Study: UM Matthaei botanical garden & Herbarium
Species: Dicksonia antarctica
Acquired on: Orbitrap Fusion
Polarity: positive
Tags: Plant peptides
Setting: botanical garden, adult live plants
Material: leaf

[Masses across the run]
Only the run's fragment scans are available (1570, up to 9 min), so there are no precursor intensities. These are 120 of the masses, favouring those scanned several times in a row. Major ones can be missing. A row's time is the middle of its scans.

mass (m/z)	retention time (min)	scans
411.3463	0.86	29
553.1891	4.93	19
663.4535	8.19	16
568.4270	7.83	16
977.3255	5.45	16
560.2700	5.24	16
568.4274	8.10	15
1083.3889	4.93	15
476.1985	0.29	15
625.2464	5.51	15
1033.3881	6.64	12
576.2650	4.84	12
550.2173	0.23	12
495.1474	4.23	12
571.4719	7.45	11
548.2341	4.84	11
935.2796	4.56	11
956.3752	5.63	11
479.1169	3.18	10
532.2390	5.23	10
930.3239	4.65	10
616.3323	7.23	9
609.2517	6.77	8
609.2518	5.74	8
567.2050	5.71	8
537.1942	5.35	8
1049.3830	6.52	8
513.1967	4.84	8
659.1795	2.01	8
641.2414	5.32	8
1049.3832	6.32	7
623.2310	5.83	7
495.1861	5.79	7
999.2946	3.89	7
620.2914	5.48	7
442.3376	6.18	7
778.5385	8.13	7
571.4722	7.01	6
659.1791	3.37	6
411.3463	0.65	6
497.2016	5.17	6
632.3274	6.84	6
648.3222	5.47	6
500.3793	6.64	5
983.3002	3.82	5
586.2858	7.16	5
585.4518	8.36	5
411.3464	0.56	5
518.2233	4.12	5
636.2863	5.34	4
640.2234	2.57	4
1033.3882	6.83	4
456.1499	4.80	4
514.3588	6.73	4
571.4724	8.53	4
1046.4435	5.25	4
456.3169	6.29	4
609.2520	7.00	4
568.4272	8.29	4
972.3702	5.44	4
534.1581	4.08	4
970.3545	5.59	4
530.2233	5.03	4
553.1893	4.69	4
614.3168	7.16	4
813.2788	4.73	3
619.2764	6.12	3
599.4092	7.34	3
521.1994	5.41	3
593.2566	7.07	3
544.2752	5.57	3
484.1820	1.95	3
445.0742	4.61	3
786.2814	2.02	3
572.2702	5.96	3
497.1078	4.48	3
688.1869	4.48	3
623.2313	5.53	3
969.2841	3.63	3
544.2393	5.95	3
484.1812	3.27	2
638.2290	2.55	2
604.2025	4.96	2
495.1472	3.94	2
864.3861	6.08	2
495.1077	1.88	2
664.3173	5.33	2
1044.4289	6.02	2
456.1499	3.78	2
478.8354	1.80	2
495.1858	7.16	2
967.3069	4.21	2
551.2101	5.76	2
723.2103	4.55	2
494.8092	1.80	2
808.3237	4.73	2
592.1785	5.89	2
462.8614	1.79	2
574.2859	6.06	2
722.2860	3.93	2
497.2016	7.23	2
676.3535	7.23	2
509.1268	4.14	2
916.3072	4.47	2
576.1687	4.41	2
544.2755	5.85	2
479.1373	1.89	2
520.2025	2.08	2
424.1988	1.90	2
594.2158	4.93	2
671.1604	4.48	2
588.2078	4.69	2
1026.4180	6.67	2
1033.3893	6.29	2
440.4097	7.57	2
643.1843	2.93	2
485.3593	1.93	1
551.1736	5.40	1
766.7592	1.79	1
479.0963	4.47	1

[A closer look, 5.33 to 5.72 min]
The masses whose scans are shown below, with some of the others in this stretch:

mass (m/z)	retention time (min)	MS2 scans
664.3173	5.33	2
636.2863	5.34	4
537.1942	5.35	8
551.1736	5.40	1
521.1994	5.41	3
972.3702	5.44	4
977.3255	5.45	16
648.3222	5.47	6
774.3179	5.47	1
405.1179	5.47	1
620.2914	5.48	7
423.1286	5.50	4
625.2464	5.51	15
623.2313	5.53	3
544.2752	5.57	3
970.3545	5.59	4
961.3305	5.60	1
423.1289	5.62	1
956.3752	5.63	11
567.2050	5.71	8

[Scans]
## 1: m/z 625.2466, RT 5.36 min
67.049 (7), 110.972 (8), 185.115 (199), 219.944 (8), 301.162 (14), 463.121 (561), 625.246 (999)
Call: Ion C28H42NaO14+, likely [M+Na]+ of C28H42O14; structure open. This scan alone may not settle the call. Estimated probability 0.92.
Peak assignments:
185.115: C8H18NaO3+
463.121: C20H24NaO11+
625.246: C28H42NaO14+ precursor

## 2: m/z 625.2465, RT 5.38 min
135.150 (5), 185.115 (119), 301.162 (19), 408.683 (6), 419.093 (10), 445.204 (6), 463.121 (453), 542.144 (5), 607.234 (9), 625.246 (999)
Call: Best ion formula, uncertain: C28H42NaO14+. Estimated probability 0.56.
Peak assignments:
185.115: C8H18NaO3+
301.162: C13H26NaO6+
463.121: C20H24NaO11+
625.246: C28H42NaO14+ precursor

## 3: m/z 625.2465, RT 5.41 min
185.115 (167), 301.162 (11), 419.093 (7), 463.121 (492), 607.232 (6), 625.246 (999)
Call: Ion C28H42NaO14+, likely [M+Na]+ of C28H42O14; structure open. This scan alone may not settle the call. Estimated probability 0.92.
Peak assignments:
185.115: C8H18NaO3+
463.121: C20H24NaO11+
625.246: C28H42NaO14+ precursor

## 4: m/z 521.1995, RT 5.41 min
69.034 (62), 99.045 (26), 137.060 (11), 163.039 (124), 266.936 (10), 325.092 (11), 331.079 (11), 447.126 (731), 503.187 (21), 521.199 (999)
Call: Ion C24H34NaO11+, likely [M+Na]+ of C24H34O11; structure open. Estimated probability 0.82.
Peak assignments:
69.034: C4H5O+
447.126: C20H24NaO10+ (loss of C4H10O)
521.199: C24H34NaO11+ precursor

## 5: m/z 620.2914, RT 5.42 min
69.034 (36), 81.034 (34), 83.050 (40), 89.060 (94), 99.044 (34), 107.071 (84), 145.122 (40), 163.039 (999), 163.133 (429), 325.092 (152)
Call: Elutes with scan 1, and the two masses fit one molecule, C28H42O14, as [M+Na]+ there and [M+NH4]+ here. So this ion is probably C28H46NO14+.
Peak assignments:
89.060: C4H9O2+
107.071: C4H11O3+
145.122: C8H17O2+
163.133: C8H19O3+
325.092: C15H17O8+

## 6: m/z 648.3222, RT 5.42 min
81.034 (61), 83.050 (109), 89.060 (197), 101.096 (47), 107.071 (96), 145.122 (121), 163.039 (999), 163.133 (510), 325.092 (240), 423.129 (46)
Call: Ion C30H50NO14+, likely [M+NH4]+ of C30H46O14; structure open. This scan alone may not settle the call. Estimated probability 0.86.
Peak assignments:
81.034: C5H5O+
83.050: C5H7O+
89.060: C4H9O2+
101.096: C6H13O+
107.071: C4H11O3+
145.122: C8H17O2+
163.133: C8H19O3+
325.092: C15H17O8+

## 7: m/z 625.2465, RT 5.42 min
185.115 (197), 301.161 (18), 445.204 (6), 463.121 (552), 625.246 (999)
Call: Ion C28H42NaO14+, likely [M+Na]+ of C28H42O14; structure open. This scan alone may not settle the call. Estimated probability 0.91.
Peak assignments:
185.115: C8H18NaO3+
463.121: C20H24NaO11+
625.246: C28H42NaO14+ precursor

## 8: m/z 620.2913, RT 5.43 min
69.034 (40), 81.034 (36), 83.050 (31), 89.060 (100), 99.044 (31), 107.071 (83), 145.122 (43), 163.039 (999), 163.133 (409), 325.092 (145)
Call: Appears at about the same time as scan 1, and the two masses fit one molecule, C28H42O14, as [M+Na]+ there and [M+NH4]+ here. That would make the ion C28H46NO14+.
Peak assignments:
69.034: C4H5O+
89.060: C4H9O2+
107.071: C4H11O3+
145.122: C8H17O2+
163.133: C8H19O3+
325.092: C15H17O8+

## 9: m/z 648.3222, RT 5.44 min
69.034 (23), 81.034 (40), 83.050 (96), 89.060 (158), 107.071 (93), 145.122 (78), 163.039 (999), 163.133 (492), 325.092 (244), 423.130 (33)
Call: Small ions: 163.133 C8H19O3+, 107.071 C4H11O3+, 89.060 C4H9O2+, 83.050 C5H7O+. Commonly read as 89.060 (polyethylene glycol unit), though other structures fit. Formula: undetermined. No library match.

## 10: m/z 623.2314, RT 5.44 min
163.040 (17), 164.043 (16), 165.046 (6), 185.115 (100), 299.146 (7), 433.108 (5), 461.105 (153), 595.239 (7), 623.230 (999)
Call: Best ion formula, uncertain: C28H40NaO14+. Estimated probability 0.57.
Peak assignments:
185.115: C8H18NaO3+
299.146: C13H24NaO6+
461.105: C20H22NaO11+
595.239: C27H40NaO13+ (loss of CO)
623.230: C28H40NaO14+ precursor

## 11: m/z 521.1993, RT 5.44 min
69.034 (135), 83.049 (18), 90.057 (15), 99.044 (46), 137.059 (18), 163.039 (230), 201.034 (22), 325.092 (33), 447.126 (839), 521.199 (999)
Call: Ion C24H34NaO11+, likely [M+Na]+ of C24H34O11; structure open. Estimated probability 0.82.
Peak assignments:
69.034: C4H5O+
99.044: C5H7O2+
447.126: C20H24NaO10+ (loss of C4H10O)
521.199: C24H34NaO11+ precursor

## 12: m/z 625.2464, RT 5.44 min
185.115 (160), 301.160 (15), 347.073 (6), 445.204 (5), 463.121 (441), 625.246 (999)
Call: Ion C28H42NaO14+, likely [M+Na]+ of C28H42O14; structure open. This scan alone may not settle the call. Estimated probability 0.90.
Peak assignments:
185.115: C8H18NaO3+
463.121: C20H24NaO11+
625.246: C28H42NaO14+ precursor

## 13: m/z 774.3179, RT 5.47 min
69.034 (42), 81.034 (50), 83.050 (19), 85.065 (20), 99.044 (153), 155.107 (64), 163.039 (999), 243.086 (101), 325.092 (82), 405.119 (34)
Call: Best ion formula, uncertain: C35H52NO18+. This ion alone may not settle the call. Estimated probability 0.54.
Peak assignments:
69.034: C4H5O+
81.034: C5H5O+
99.044: C5H7O2+
155.107: C9H15O2+
243.086: C11H15O6+
325.092: C15H17O8+

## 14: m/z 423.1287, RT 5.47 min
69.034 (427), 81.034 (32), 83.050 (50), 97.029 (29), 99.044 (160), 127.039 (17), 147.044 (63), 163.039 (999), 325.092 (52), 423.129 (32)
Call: [M+H-H2O]+ of C20H24O11; a weak lead is C=C(CCO)C(=O)OCC1OC(OC(=O)C=Cc2ccc(O)c(O)c2)C(O)C(O)C1O or something close to it. Estimated probability 0.51.
Peak assignments:
69.034: C4H5O+
83.050: C5H7O+
99.044: C5H7O2+
147.044: C9H7O2+
325.092: C15H17O8+ (loss of C5H6O2)
423.129: C20H23O10+ precursor
Ranked candidates for C20H24O11 [M+H-H2O]+:
C=C(CCO)C(=O)OCC1OC(OC(=O)C=Cc2ccc(O)c(O)c2)C(O)C(O)C1O, p=0.41
none of these, p=0.59

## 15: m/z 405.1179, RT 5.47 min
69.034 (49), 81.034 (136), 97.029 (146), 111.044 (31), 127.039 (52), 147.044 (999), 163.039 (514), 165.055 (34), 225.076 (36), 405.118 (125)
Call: Ion formula C20H21O9+; adduct and structure open. Estimated probability 0.94. Class: Cinnamic acids and derivatives.
Peak assignments:
69.034: C4H5O+
81.034: C5H5O+
97.029: C5H5O2+
127.039: C6H7O3+
147.044: C9H7O2+
405.118: C20H21O9+ precursor

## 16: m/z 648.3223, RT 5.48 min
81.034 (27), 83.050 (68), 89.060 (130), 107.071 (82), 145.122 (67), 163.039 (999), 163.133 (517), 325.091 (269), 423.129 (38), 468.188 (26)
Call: Ranked ion formulas (unconfirmed): C30H50NO14+, score 0.77. Top candidate: [M+NH4]+ of C30H46O14. Under C30H50NO14+: fragments: 325.091 C15H17O8+, 163.133 C8H19O3+, 145.122 C8H17O2+, 107.071 C4H11O3+, 89.060 C4H9O2+, 83.050 C5H7O+. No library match.

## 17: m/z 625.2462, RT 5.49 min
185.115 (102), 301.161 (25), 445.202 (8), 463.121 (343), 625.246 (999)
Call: Ion C28H42NaO14+, likely [M+Na]+ of C28H42O14; structure open. This scan alone may not settle the call. Estimated probability 0.90.
Peak assignments:
185.115: C8H18NaO3+
301.161: C13H26NaO6+
463.121: C20H24NaO11+
625.246: C28H42NaO14+ precursor

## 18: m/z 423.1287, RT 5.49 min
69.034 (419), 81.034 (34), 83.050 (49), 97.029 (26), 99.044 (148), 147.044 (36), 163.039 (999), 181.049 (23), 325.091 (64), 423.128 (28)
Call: [M+H-H2O]+ of C20H24O11; a weak lead is C=C(CCO)C(=O)OCC1OC(OC(=O)C=Cc2ccc(O)c(O)c2)C(O)C(O)C1O or something close to it. Estimated probability 0.51.
Peak assignments:
69.034: C4H5O+
83.050: C5H7O+
99.044: C5H7O2+
325.091: C15H17O8+ (loss of C5H6O2)
423.128: C20H23O10+ precursor
Ranked candidates for C20H24O11 [M+H-H2O]+:
C=C(CCO)C(=O)OCC1OC(OC(=O)C=Cc2ccc(O)c(O)c2)C(O)C(O)C1O, p=0.41
none of these, p=0.59

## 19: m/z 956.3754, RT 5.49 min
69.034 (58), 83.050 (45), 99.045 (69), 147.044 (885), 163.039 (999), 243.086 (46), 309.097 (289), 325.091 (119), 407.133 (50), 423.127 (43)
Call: Small ions: 99.045 C5H7O2+, 69.034 C4H5O+. Formula: undetermined. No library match.

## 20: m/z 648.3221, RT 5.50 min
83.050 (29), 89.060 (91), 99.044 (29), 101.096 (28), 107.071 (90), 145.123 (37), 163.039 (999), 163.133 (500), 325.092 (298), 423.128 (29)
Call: Ranked ion formulas (unconfirmed): C30H50NO14+, score 0.74. Top candidate: [M+NH4]+ of C30H46O14. Under C30H50NO14+: assigned ions: 325.092 C15H17O8+, 163.133 C8H19O3+, 107.071 C4H11O3+, 89.060 C4H9O2+. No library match.

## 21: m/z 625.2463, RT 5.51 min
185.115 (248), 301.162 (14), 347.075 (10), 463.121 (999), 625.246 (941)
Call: Ion C28H42NaO14+, likely [M+Na]+ of C28H42O14; structure open. This scan alone may not settle the call. Estimated probability 0.91.
Peak assignments:
185.115: C8H18NaO3+
463.121: C20H24NaO11+
625.246: C28H42NaO14+ precursor

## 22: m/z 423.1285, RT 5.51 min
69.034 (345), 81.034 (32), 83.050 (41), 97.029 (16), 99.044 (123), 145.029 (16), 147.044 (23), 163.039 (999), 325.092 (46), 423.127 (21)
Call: [M+H-H2O]+ of C20H24O11; a weak lead is C=C(CCO)C(=O)OCC1OC(OC(=O)C=Cc2ccc(O)c(O)c2)C(O)C(O)C1O or something close to it. Estimated probability 0.51.
Peak assignments:
69.034: C4H5O+
83.050: C5H7O+
99.044: C5H7O2+
325.092: C15H17O8+ (loss of C5H6O2)
423.127: C20H23O10+ precursor
Ranked candidates for C20H24O11 [M+H-H2O]+:
C=C(CCO)C(=O)OCC1OC(OC(=O)C=Cc2ccc(O)c(O)c2)C(O)C(O)C1O, p=0.41
none of these, p=0.59

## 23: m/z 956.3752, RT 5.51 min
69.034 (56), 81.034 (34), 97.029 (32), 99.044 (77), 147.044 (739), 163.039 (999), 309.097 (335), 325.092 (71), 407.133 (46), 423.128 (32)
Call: Small ions: 99.044 C5H7O2+, 69.034 C4H5O+. Formula: undetermined. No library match.

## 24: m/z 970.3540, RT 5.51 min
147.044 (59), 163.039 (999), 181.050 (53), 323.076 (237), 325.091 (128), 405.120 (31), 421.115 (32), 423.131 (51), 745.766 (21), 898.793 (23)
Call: Best ion formula, uncertain: C52H57KN3O13+. This ion alone may not settle the call. Estimated probability 0.57.
Peak assignments:
147.044: C9H7O2+
181.050: C9H9O4+
323.076: C15H15O8+
423.131: C21H24KN2O5+

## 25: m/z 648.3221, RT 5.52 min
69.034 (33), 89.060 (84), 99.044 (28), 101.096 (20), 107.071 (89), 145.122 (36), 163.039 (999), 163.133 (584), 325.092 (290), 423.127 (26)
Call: Ranked ion formulas (unconfirmed): C30H50NO14+, score 0.72. Top candidate: [M+NH4]+ of C30H46O14. Under C30H50NO14+: assigned product ions: 325.092 C15H17O8+, 163.133 C8H19O3+, 107.071 C4H11O3+, 89.060 C4H9O2+. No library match.

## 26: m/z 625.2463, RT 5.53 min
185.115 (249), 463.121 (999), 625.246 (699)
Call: Ion C28H42NaO14+, likely [M+Na]+ of C28H42O14; structure open. This scan alone may not settle the call. Estimated probability 0.92.
Peak assignments:
185.115: C8H18NaO3+
463.121: C20H24NaO11+
625.246: C28H42NaO14+ precursor

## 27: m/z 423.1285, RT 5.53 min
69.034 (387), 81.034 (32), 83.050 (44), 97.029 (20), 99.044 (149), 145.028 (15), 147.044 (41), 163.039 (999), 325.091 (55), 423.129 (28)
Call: [M+H-H2O]+ of C20H24O11; a weak lead is C=C(CCO)C(=O)OCC1OC(OC(=O)C=Cc2ccc(O)c(O)c2)C(O)C(O)C1O or something close to it. Estimated probability 0.51.
Peak assignments:
69.034: C4H5O+
83.050: C5H7O+
99.044: C5H7O2+
147.044: C9H7O2+
325.091: C15H17O8+ (loss of C5H6O2)
423.129: C20H23O10+ precursor
Ranked candidates for C20H24O11 [M+H-H2O]+:
C=C(CCO)C(=O)OCC1OC(OC(=O)C=Cc2ccc(O)c(O)c2)C(O)C(O)C1O, p=0.41
none of these, p=0.59

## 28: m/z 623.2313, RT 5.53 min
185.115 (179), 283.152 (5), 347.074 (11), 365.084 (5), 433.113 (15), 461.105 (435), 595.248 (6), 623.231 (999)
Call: Best ion formula, uncertain: C28H40NaO14+. Estimated probability 0.57.
Peak assignments:
185.115: C8H18NaO3+
461.105: C20H22NaO11+
623.231: C28H40NaO14+ precursor

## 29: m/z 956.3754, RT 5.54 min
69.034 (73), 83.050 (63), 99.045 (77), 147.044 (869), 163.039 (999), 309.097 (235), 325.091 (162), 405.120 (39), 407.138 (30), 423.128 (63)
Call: Small ions: 99.045 C5H7O2+, 83.050 C5H7O+, 69.034 C4H5O+. Formula: undetermined. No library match.

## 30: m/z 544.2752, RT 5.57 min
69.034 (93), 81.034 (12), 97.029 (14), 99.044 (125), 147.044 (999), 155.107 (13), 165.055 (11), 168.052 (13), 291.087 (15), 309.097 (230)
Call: Ion C26H42NO11+, likely [M+NH4]+ of C26H38O11; structure open. Estimated probability 0.97.
Peak assignments:
69.034: C4H5O+
99.044: C5H7O2+
147.044: C9H7O2+
309.097: C15H17O7+

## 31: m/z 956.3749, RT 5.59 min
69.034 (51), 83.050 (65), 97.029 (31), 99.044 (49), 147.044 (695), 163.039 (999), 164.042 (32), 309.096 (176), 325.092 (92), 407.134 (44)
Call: Small ions: 83.050 C5H7O+, 69.034 C4H5O+. Formula: undetermined. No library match.

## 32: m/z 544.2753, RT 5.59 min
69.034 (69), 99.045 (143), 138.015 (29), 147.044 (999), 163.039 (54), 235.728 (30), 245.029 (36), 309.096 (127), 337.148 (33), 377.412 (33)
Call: Ion C26H42NO11+, likely [M+NH4]+ of C26H38O11; structure open. Estimated probability 0.96.
Peak assignments:
69.034: C4H5O+
99.045: C5H7O2+
147.044: C9H7O2+
309.096: C15H17O7+

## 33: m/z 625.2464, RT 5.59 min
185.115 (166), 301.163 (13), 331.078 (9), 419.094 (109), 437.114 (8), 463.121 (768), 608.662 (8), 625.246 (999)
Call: Best ion formula, uncertain: C28H42NaO14+. Estimated probability 0.56.
Peak assignments:
185.115: C8H18NaO3+
419.094: C18H20NaO10+
463.121: C20H24NaO11+
625.246: C28H42NaO14+ precursor

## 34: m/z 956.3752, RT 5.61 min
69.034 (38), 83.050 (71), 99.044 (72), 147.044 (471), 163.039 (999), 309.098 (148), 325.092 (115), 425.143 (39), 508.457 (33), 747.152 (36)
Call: Small ions: 99.044 C5H7O2+, 83.050 C5H7O+. Formula: undetermined. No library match.

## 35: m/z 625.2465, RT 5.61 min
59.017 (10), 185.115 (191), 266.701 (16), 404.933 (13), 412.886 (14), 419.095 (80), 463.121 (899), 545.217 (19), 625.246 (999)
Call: Best ion formula, uncertain: C28H42NaO14+. Estimated probability 0.56.
Peak assignments:
185.115: C8H18NaO3+
419.095: C18H20NaO10+
463.121: C20H24NaO11+
625.246: C28H42NaO14+ precursor

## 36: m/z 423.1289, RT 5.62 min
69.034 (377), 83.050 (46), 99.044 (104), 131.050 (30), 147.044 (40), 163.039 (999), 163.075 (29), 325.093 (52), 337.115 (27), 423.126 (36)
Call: [M+H-H2O]+ of C20H24O11; a weak lead is C=C(CCO)C(=O)OCC1OC(OC(=O)C=Cc2ccc(O)c(O)c2)C(O)C(O)C1O or something close to it. Estimated probability 0.51.
Peak assignments:
69.034: C4H5O+
83.050: C5H7O+
99.044: C5H7O2+
325.093: C15H17O8+ (loss of C5H6O2)
423.126: C20H23O10+ precursor
Ranked candidates for C20H24O11 [M+H-H2O]+:
C=C(CCO)C(=O)OCC1OC(OC(=O)C=Cc2ccc(O)c(O)c2)C(O)C(O)C1O, p=0.41
none of these, p=0.59

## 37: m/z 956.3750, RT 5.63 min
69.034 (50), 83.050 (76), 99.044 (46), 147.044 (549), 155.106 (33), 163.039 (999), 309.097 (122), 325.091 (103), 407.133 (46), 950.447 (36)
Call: Best ion formula, uncertain: C44H62NO22+. This ion alone may not settle the call. Estimated probability 0.56.
Peak assignments:
69.034: C4H5O+
83.050: C5H7O+
99.044: C5H7O2+
147.044: C9H7O2+
309.097: C15H17O7+
325.091: C15H17O8+
407.133: C20H23O9+

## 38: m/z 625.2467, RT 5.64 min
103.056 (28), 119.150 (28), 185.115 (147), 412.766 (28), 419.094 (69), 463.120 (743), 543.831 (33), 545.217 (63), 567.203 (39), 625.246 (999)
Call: Best ion formula, uncertain: C28H42NaO14+. Estimated probability 0.56.
Peak assignments:
185.115: C8H18NaO3+
419.094: C18H20NaO10+
463.120: C20H24NaO11+
567.203: C25H36NaO13+ (loss of C3H6O)
625.246: C28H42NaO14+ precursor

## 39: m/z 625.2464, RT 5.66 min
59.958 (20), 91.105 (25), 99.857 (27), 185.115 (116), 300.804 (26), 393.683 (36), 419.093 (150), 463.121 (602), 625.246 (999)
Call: Best ion formula, uncertain: C28H42NaO14+. Estimated probability 0.56.
Peak assignments:
185.115: C8H18NaO3+
419.093: C18H20NaO10+
463.121: C20H24NaO11+
625.246: C28H42NaO14+ precursor

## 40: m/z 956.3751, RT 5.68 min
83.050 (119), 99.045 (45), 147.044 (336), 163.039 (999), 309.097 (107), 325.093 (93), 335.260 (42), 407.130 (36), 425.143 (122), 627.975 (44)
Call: Best ion formula, uncertain: C44H62NO22+. This ion alone may not settle the call. Estimated probability 0.54.
Peak assignments:
83.050: C5H7O+
99.045: C5H7O2+
147.044: C9H7O2+
309.097: C15H17O7+
325.093: C15H17O8+
335.260: C21H35O3+
425.143: C20H25O10+

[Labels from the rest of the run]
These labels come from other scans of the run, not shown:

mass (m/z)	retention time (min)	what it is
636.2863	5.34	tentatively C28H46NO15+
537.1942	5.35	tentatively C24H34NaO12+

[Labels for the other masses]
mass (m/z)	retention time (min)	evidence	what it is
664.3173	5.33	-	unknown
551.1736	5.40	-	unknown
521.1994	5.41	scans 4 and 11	probably C24H34O11 [M+Na]+
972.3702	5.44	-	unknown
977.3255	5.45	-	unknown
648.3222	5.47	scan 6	probably C30H46O14 [M+NH4]+
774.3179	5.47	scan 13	tentatively C35H52NO18+
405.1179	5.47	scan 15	C20H21O9+
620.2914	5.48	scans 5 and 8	probably C28H42O14 [M+NH4]+
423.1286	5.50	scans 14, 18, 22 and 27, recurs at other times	tentatively C=C(CCO)C(=O)OCC1OC(OC(=O)C=Cc2ccc(O)c(O)c2)C(O)C(O)C1O or an isomer, C20H24O11 [M+H-H2O]+ (perhaps background, or a peak's tail)
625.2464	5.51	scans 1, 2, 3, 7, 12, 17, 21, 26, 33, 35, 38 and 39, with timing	probably [M+Na]+ of the molecule that gives 620.2914 (C28H42O14)
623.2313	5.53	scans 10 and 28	tentatively C28H40NaO14+
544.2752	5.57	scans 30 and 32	probably C26H38O11 [M+NH4]+
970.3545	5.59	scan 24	tentatively C52H57KN3O13+
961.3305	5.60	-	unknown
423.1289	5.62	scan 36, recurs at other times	tentatively C=C(CCO)C(=O)OCC1OC(OC(=O)C=Cc2ccc(O)c(O)c2)C(O)C(O)C1O or an isomer, C20H24O11 [M+H-H2O]+ (perhaps background, or a peak's tail)
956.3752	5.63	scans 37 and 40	tentatively C44H62NO22+
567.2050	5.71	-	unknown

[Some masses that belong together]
- At 5.48 min, 2 masses probably come from one molecule, C28H42O14: 620.2914 [M+NH4]+ and 625.2464 [M+Na]+.